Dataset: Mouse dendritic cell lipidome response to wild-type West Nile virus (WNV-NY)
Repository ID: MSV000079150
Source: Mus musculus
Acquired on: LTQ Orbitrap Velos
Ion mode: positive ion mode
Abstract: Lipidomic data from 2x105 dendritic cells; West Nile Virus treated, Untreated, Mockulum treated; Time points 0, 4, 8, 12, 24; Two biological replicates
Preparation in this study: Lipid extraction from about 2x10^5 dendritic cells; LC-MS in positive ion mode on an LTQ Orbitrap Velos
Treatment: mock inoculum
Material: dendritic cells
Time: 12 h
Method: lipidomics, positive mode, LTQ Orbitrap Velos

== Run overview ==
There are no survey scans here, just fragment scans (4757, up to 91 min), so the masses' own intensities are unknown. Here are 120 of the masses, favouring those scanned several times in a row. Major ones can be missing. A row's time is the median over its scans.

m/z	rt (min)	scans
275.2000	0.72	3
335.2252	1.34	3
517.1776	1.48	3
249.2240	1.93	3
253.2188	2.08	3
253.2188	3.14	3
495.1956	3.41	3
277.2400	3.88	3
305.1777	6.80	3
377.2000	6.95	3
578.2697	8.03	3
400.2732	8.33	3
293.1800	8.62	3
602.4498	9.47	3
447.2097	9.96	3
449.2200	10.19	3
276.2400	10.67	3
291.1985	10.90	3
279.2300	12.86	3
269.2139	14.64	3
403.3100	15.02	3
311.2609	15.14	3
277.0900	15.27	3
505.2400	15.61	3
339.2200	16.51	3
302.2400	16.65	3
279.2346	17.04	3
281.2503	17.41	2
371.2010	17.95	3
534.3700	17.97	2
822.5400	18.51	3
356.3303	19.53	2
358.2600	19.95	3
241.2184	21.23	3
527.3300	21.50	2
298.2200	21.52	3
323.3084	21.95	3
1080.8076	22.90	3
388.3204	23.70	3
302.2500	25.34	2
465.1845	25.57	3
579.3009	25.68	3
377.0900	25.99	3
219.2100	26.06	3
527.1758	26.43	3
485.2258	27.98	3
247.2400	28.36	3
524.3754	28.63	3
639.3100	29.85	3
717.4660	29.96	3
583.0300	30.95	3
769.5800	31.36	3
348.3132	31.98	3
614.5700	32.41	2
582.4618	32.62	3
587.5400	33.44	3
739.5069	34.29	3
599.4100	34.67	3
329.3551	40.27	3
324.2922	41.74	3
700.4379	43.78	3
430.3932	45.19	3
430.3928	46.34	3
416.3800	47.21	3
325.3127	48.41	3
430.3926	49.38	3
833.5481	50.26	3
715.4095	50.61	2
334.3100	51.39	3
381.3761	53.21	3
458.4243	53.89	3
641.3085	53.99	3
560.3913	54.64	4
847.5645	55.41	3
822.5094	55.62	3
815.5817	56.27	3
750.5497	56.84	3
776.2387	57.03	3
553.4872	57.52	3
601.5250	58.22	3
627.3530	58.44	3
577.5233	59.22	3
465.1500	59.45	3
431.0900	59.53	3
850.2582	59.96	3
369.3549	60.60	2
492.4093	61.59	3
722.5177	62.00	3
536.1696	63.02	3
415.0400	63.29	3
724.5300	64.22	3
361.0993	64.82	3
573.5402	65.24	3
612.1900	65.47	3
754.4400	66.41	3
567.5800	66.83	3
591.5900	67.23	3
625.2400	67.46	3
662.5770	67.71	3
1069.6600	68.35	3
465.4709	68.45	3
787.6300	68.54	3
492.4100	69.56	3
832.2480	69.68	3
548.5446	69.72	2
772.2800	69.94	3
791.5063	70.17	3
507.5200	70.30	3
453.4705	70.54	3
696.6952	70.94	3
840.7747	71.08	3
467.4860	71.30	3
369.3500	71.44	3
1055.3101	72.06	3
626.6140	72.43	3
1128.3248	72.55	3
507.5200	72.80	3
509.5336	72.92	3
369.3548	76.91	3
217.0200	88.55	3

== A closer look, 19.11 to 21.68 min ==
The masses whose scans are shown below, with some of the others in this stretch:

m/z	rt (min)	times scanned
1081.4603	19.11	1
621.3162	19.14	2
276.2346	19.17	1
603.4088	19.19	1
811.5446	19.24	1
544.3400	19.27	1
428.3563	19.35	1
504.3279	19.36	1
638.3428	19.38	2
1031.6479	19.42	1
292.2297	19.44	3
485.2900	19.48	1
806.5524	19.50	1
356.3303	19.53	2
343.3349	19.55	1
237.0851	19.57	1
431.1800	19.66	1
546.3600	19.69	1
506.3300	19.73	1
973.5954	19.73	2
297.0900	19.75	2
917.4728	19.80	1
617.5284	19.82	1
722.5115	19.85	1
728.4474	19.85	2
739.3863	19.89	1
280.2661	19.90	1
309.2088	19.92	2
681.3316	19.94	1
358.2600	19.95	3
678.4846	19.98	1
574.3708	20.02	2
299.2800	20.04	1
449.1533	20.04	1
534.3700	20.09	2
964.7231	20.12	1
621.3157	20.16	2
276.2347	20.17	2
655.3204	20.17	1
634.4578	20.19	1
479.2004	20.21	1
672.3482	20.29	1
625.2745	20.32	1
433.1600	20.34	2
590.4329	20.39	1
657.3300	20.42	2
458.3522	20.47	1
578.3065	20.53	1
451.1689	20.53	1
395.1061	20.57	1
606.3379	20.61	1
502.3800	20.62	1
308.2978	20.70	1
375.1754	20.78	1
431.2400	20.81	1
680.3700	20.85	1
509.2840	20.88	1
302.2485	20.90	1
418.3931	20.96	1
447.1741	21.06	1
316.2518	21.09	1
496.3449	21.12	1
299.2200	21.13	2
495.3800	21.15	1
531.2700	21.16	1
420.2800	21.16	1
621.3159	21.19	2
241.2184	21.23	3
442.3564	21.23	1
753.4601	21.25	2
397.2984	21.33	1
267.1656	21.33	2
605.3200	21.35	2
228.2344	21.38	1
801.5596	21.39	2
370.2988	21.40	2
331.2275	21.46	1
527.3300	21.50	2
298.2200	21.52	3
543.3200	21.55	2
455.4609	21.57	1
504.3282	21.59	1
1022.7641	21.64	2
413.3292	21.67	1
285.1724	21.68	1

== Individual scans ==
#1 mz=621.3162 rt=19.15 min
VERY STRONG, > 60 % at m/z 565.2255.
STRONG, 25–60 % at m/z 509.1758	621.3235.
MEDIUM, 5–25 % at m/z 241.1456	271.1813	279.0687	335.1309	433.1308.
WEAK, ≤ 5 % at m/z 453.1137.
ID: Composition C33H51O7P2+; not identified further. A better scan would help confirm this. Some main peaks are unassigned, so the spectrum may be mixed.

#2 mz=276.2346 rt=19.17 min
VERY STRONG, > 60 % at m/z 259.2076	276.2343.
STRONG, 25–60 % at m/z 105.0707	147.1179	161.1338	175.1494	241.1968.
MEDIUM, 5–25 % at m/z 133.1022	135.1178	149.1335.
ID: Tentatively the lipid FA 18:4 amide (C18H29NO, [M+H]+).
Peaks:
- 276.2343: precursor
- 259.2076: C18H27O+
- 241.1968: C18H25+
- 175.1494: C13H19+
- 161.1338: C12H17+
- 149.1335: C11H17+
- 147.1179: C11H15+
- 135.1178: C10H15+
- 133.1022: C10H13+
- 105.0707: C8H9+

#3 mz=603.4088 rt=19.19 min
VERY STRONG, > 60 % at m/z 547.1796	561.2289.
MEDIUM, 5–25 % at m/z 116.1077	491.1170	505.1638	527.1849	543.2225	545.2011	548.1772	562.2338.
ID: Small ions: 116.1077 C6H14NO+.

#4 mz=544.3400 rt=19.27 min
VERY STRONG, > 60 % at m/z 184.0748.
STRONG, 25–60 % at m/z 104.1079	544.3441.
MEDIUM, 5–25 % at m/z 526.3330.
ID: Formula candidates: C26H52NNaO7P+ 0.74; C28H47N3NaO6+ 0.26. If right, neutral C26H52NO7P, [M+Na]+. Under C26H52NNaO7P+: fragments: 526.3330 C26H50NNaO6P+, 104.1079 C5H14NO+.

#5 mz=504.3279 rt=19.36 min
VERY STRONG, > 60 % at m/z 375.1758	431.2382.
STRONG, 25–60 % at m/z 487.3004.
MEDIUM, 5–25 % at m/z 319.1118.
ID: Best ion formula, uncertain: C29H47NO4P+.
Possible structures for C29H43O4P [M+NH4]+ (probability):
- CC(C)(C)c1cc2c(c(C(C)(C)C)c1)OP(=O)(O)Oc1c(cc(C(C)(C)C)cc1C(C)(C)C)C2 0.47
- not listed 0.53
Peaks:
- 487.3004: C29H44O4P+
- 431.2382: C25H36O4P+
- 375.1758: C21H28O4P+
- 319.1118: C17H20O4P+

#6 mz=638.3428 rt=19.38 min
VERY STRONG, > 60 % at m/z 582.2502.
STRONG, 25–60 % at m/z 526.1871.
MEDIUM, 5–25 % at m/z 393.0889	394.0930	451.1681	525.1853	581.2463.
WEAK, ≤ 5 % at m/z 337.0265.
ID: Best ion formula, uncertain: C33H54NO7P2+. This ion alone may not settle the call. Some main peaks are unassigned, so the spectrum may be mixed.

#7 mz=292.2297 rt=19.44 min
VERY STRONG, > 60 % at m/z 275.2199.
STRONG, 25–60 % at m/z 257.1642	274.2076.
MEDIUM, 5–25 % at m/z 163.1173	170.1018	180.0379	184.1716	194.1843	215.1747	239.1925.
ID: Best ion formula, uncertain: C18H30NO2+. Some main peaks are unassigned, so the spectrum may be mixed.

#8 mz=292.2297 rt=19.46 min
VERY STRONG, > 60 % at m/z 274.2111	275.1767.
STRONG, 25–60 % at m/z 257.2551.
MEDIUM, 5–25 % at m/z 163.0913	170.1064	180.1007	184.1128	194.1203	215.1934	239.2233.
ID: Best ion formula, uncertain: C18H30NO2+. Some main peaks are unassigned, so the spectrum may be mixed.

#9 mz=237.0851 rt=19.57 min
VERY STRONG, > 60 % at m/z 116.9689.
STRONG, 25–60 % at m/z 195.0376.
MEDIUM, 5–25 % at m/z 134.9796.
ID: Probably not a sample metabolite as such: calcium adduct ion, CaC8H21O3S+.

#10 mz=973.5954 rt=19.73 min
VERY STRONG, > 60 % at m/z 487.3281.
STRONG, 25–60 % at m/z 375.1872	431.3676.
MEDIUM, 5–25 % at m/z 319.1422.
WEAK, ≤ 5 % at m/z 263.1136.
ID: Ion C58H87O8P2+, likely [2M+H]+ of C29H43O4P; structure open. This ion alone may not settle the call.
Peaks:
- 431.3676: C25H52O3P+
- 375.1872: C18H33O4P2+

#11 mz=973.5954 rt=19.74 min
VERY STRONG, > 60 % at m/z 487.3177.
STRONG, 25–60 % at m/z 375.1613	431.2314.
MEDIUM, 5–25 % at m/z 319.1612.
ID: Ion C58H87O8P2+, likely [2M+H]+ of C29H43O4P; structure open. This ion alone may not settle the call.
Peaks:
- 375.1613: C24H23O4+
- 319.1612: C15H29O3P2+

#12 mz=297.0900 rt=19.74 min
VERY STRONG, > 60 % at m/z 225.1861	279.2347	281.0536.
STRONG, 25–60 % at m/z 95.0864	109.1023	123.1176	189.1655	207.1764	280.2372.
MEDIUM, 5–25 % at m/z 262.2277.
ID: Small ions: 123.1176 C9H15+, 109.1023 C8H13+, 95.0864 C7H11+.

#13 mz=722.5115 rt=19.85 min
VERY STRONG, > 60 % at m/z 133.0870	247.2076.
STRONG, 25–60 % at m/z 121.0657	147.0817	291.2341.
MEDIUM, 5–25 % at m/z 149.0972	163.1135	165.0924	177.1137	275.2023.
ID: Tentatively CCCCCCCCCc1ccc(OCCOCCOCCOCCOCCOCCOCCOCCOCCOCCOCCO)cc1 or a related isomer (C37H68O12, [M+NH4]+). Likely class: Phenol ethers.
Possible structures for C37H68O12 [M+NH4]+ (probability):
- CCCCCCCCCc1ccc(OCCOCCOCCOCCOCCOCCOCCOCCOCCOCCOCCO)cc1 0.39
- CCCCCCC(C)(C)c1ccc(OCCOCCOCCOCCOCCOCCOCCOCCOCCOCCOCCO)cc1 0.05
- CCC(C)CCC(CC)c1ccc(OCCOCCOCCOCCOCCOCCOCCOCCOCCOCCOCCO)cc1 0.05
- CCCCCC(C)(CC)c1ccc(OCCOCCOCCOCCOCCOCCOCCOCCOCCOCCOCCO)cc1 0.04
- not listed 0.47
Peaks:
- 291.2341: C19H31O2+
- 275.2023: C18H27O2+
- 247.2076: C17H27O+
- 177.1137: C8H17O4+
- 165.0924: C10H13O2+
- 163.1135: C11H15O+
- 149.0972: C10H13O+
- 147.0817: C10H11O+
- 133.0870: C6H13O3+
- 121.0657: C8H9O+

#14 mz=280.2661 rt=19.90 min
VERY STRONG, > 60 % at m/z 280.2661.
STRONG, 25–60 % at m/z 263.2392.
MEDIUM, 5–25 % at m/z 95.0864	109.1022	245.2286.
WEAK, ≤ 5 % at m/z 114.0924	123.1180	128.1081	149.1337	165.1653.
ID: Tentatively the lipid FA 18:2 amide (C18H33NO, [M+H]+).
Peaks:
- 280.2661: precursor
- 263.2392: C18H31O+
- 245.2286: C18H29+
- 165.1653: C12H21+
- 149.1337: C11H17+
- 128.1081: C7H14NO+
- 123.1180: C9H15+
- 114.0924: C6H12NO+
- 109.1022: C8H13+
- 95.0864: C7H11+

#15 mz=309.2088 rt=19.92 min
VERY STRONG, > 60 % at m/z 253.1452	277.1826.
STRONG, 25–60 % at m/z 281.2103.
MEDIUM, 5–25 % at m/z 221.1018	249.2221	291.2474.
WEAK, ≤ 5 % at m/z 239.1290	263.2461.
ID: Best ion formula, uncertain: C18H29O4+.
Peaks:
- 277.1826: C17H25O3+
- 253.1452: C14H21O4+
- 239.1290: C13H19O4+

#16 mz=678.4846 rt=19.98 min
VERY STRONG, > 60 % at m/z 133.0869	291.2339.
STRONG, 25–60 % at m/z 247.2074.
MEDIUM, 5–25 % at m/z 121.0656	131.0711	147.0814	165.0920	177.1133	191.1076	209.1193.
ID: Tentatively CCCCCCCCCc1ccc(OCCOCCOCCOCCOCCOCCOCCOCCOCCOCCO)cc1 or a related isomer (C35H64O11, [M+NH4]+). Likely class: Phenol ethers.
Possible structures for C35H64O11 [M+NH4]+ (probability):
- CCCCCCCCCc1ccc(OCCOCCOCCOCCOCCOCCOCCOCCOCCOCCO)cc1 0.34
- CC(C)CC(C)CC(C)c1ccc(OCCOCCOCCOCCOCCOCCOCCOCCOCCOCCO)cc1 0.06
- CCC(C)CCC(CC)c1ccc(OCCOCCOCCOCCOCCOCCOCCOCCOCCOCCO)cc1 0.06
- CCCCCCC(C)(C)c1ccc(OCCOCCOCCOCCOCCOCCOCCOCCOCCOCCO)cc1 0.04
- CC(C)CCCCCCc1ccc(OCCOCCOCCOCCOCCOCCOCCOCCOCCOCCO)cc1 0.03
- not listed 0.47
Peaks:
- 291.2339: C19H31O2+
- 247.2074: C17H27O+
- 209.1193: C12H17O3+
- 191.1076: C12H15O2+
- 177.1133: C8H17O4+
- 165.0920: C10H13O2+
- 147.0814: C10H11O+
- 133.0869: C6H13O3+
- 131.0711: C6H11O3+
- 121.0656: C8H9O+

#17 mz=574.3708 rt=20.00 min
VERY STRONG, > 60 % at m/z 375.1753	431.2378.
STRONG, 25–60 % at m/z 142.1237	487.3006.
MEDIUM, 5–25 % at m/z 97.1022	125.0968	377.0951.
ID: Small ions: 142.1237 C8H16NO+, 125.0968 C8H13O+, 97.1022 C7H13+. Formula candidates: C33H53NO5P+ 0.35.

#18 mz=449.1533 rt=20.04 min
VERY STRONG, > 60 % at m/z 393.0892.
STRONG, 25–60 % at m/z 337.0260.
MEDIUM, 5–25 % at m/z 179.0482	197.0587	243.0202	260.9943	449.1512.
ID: Precursor loses C4H8 to 393.0892. Formula candidates: C19H31O8P2+ 0.32; C24H27NaO5P+ 0.08.

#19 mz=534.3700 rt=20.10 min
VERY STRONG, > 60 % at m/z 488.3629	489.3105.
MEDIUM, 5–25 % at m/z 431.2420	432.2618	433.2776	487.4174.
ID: Precursor loses C2H7N to 489.3105, CH2O2 to 488.3629. Formula candidates: C27H52NO9+ 0.28.

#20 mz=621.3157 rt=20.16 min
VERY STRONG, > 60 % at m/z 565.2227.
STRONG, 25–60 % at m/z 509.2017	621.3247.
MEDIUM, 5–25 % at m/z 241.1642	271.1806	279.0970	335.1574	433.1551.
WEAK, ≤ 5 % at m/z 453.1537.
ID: Composition C33H51O7P2+; not identified further. A better scan would help confirm this. Some main peaks are unassigned, so the spectrum may be mixed.

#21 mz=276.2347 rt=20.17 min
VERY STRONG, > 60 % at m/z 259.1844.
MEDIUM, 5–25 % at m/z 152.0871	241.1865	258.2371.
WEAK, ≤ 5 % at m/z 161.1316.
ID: Best ion formula, uncertain: C18H30NO+. A better scan would help confirm this. Some main peaks are unassigned, so the spectrum may be mixed.

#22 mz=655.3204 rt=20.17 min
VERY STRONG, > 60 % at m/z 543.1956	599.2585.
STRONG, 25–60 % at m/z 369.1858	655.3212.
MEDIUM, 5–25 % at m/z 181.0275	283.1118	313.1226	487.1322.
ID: Precursor loses C4H8 to 599.2585. Formula candidates: C33H53O9P2+ 0.14.

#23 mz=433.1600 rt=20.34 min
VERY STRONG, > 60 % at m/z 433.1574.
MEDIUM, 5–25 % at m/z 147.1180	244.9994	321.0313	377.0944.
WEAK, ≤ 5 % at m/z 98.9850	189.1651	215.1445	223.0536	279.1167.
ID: Small ions: 147.1180 C11H15+.

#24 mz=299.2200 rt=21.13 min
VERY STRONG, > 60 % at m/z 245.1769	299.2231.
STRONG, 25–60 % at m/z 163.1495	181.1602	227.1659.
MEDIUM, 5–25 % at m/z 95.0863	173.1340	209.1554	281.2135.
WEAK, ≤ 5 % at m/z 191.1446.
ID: Small ions: 95.0863 C7H11+.

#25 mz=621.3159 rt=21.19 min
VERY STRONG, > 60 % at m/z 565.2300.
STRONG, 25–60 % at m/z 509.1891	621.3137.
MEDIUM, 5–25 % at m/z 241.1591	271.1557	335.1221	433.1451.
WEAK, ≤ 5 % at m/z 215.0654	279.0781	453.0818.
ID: Composition C33H51O7P2+; not identified further. A better scan would help confirm this.

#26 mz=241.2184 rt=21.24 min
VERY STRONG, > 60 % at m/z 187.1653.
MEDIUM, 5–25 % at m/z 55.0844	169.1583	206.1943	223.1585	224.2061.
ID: Best ion formula, uncertain: C15H29O2+. A better scan would help confirm this. Some main peaks are unassigned, so the spectrum may be mixed.

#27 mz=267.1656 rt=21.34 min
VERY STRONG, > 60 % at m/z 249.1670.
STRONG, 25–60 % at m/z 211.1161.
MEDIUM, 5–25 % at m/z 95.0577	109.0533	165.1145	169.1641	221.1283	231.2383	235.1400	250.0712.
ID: Precursor loses CH4O to 235.1400. Small ions: 165.1145 C8H13N4+.

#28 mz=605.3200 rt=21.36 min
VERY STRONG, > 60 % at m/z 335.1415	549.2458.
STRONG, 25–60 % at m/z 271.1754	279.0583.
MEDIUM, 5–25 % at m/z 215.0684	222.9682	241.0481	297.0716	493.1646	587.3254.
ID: Composition C33H51O6P2+; not identified further. A better scan would help confirm this.

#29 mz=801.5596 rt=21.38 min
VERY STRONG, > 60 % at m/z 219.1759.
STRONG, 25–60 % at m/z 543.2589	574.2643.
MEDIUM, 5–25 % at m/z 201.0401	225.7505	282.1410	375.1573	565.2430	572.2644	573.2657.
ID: [M+NH4]+ of C48H69N3O6; best candidate, uncertain: Irganox 3114, CC(C)(C)c1cc(Cn2c(=O)n(Cc3cc(C(C)(C)C)c(O)c(C(C)(C)C)c3)c(=O)n(Cc3cc(C(C)(C)C)c(O)c(C(C)(C)C)c3)c2=O)cc(C(C)(C)C)c1O.

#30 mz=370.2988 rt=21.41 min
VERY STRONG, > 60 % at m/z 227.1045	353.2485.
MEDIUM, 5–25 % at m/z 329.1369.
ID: Composition C21H40NO4+; not identified further. A better scan would help confirm this. Some main peaks are unassigned, so the spectrum may be mixed.

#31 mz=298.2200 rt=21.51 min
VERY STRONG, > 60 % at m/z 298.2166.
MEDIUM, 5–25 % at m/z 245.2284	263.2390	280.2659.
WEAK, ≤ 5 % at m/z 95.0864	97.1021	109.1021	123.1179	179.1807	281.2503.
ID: Small ions: 123.1179 C9H15+, 109.1021 C8H13+, 97.1021 C7H13+, 95.0864 C7H11+.

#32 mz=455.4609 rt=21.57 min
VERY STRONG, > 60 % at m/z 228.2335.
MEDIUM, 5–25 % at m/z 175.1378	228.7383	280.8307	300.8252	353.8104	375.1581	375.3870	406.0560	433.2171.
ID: Best ion formula, uncertain: C28H59N2O2+. A better scan would help confirm this.

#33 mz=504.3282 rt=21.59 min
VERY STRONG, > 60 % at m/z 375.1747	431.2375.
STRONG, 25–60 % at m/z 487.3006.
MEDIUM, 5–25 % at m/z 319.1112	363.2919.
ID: Best ion formula, uncertain: C29H47NO4P+.
Possible structures for C29H43O4P [M+NH4]+ (probability):
- CC(C)(C)c1cc2c(c(C(C)(C)C)c1)OP(=O)(O)Oc1c(cc(C(C)(C)C)cc1C(C)(C)C)C2 0.47
- not listed 0.53
Peaks:
- 487.3006: C29H44O4P+
- 431.2375: C25H36O4P+
- 375.1747: C21H28O4P+
- 319.1112: C17H20O4P+

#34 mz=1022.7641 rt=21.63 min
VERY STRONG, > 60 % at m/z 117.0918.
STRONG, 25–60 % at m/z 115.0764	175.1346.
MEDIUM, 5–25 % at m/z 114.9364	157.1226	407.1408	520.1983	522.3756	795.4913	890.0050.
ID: [M+NH4]+ of C51H104O18; best candidate, uncertain: CC(O)COC(C)COC(C)COC(C)COC(C)COC(C)COC(C)COC(C)COC(C)COC(C)COC(C)COC(C)COC(C)COC(C)COC(C)COC(C)COC(C)CO. A better scan would help confirm this.
Possible structures for C51H104O18 [M+NH4]+ (probability):
- CC(O)COC(C)COC(C)COC(C)COC(C)COC(C)COC(C)COC(C)COC(C)COC(C)COC(C)COC(C)COC(C)COC(C)COC(C)COC(C)COC(C)CO 0.55
- not listed 0.45
Peaks:
- 175.1346: C9H19O3+
- 117.0918: C6H13O2+
- 115.0764: C6H11O2+

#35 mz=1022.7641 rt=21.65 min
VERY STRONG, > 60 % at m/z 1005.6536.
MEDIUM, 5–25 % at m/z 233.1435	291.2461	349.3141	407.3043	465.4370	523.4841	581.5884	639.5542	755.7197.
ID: Best ion formula, uncertain: C51H108NO18+. A better scan would help confirm this. Some main peaks are unassigned, so the spectrum may be mixed.

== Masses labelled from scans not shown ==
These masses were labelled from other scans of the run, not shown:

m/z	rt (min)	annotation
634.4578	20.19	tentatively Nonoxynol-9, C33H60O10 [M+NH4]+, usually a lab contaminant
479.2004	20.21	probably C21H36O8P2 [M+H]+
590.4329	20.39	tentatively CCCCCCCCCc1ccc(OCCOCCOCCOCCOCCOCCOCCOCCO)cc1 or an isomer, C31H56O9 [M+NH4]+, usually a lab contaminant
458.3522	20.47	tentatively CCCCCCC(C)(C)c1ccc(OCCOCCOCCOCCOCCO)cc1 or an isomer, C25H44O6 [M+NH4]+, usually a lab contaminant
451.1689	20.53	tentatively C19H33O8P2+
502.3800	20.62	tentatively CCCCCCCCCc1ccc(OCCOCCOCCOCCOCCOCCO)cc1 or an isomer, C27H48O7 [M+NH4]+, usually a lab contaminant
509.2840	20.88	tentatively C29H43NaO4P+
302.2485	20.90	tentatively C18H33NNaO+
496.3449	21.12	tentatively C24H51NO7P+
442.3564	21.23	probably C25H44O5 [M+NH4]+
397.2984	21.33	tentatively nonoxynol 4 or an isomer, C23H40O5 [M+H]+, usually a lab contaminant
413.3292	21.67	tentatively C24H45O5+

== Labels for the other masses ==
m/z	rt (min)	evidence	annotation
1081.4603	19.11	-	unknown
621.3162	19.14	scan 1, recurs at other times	probably C33H51O7P2+ (the spectrum may be mixed) (perhaps background, or a peak's tail)
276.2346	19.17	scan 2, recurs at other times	tentatively FA 18:4 amide, C18H29NO [M+H]+ (perhaps background, or a peak's tail)
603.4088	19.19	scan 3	unknown
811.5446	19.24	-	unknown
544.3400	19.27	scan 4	unknown
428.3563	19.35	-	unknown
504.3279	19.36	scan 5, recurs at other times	tentatively C29H47NO4P+ (perhaps background, or a peak's tail)
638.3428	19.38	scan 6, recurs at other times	tentatively C33H54NO7P2+ (the spectrum may be mixed) (perhaps background, or a peak's tail)
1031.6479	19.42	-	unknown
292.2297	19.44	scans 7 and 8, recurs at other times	tentatively C18H30NO2+ (the spectrum may be mixed) (perhaps background, or a peak's tail)
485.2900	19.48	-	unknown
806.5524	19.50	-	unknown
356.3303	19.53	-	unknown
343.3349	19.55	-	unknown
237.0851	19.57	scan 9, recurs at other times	probably a calcium adduct ion (perhaps background, or a peak's tail)
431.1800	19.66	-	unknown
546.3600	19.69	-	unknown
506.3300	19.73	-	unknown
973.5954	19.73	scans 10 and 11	probably C29H43O4P [2M+H]+
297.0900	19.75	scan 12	unknown
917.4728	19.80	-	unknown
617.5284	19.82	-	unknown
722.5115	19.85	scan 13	tentatively CCCCCCCCCc1ccc(OCCOCCOCCOCCOCCOCCOCCOCCOCCOCCOCCO)cc1 or an isomer, C37H68O12 [M+NH4]+, usually a lab contaminant
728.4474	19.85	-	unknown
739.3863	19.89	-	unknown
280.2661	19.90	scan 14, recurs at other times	tentatively FA 18:2 amide, C18H33NO [M+H]+ (perhaps background, or a peak's tail)
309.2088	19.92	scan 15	tentatively C18H29O4+
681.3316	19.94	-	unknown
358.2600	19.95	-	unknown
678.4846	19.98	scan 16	tentatively CCCCCCCCCc1ccc(OCCOCCOCCOCCOCCOCCOCCOCCOCCOCCO)cc1 or an isomer, C35H64O11 [M+NH4]+, usually a lab contaminant
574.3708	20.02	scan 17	unknown
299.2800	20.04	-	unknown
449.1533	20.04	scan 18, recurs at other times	unknown (perhaps background, or a peak's tail)
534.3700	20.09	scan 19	unknown
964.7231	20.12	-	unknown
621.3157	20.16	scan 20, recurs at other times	probably C33H51O7P2+ (the spectrum may be mixed) (perhaps background, or a peak's tail)
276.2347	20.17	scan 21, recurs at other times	tentatively C18H30NO+ (the spectrum may be mixed) (perhaps background, or a peak's tail)
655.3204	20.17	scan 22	unknown
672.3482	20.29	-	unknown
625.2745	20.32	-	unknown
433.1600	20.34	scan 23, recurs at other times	unknown (perhaps background, or a peak's tail)
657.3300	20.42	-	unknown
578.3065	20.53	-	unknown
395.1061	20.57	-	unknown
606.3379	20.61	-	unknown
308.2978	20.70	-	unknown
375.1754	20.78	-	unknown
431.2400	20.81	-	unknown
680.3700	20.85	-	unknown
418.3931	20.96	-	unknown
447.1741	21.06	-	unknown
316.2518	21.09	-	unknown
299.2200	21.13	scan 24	unknown
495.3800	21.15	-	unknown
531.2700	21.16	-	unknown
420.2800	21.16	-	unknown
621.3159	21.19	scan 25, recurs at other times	probably C33H51O7P2+ (perhaps background, or a peak's tail)
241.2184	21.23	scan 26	tentatively C15H29O2+ (the spectrum may be mixed)
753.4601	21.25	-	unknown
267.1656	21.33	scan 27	unknown
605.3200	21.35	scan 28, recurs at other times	probably C33H51O6P2+ (perhaps background, or a peak's tail)
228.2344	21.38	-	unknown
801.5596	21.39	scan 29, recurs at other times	tentatively Irganox 3114, C48H69N3O6 [M+NH4]+, usually a lab contaminant (perhaps background, or a peak's tail)
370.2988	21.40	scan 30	probably C21H40NO4+ (the spectrum may be mixed)
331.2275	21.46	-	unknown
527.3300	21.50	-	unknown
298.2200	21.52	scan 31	unknown
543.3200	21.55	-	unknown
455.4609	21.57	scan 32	tentatively C28H59N2O2+
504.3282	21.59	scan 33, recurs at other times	tentatively C29H47NO4P+ (perhaps background, or a peak's tail)
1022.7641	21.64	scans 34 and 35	tentatively CC(O)COC(C)COC(C)COC(C)COC(C)COC(C)COC(C)COC(C)COC(C)COC(C)COC(C)COC(C)COC(C)COC(C)COC(C)COC(C)COC(C)CO, C51H104O18 [M+NH4]+, usually a lab contaminant
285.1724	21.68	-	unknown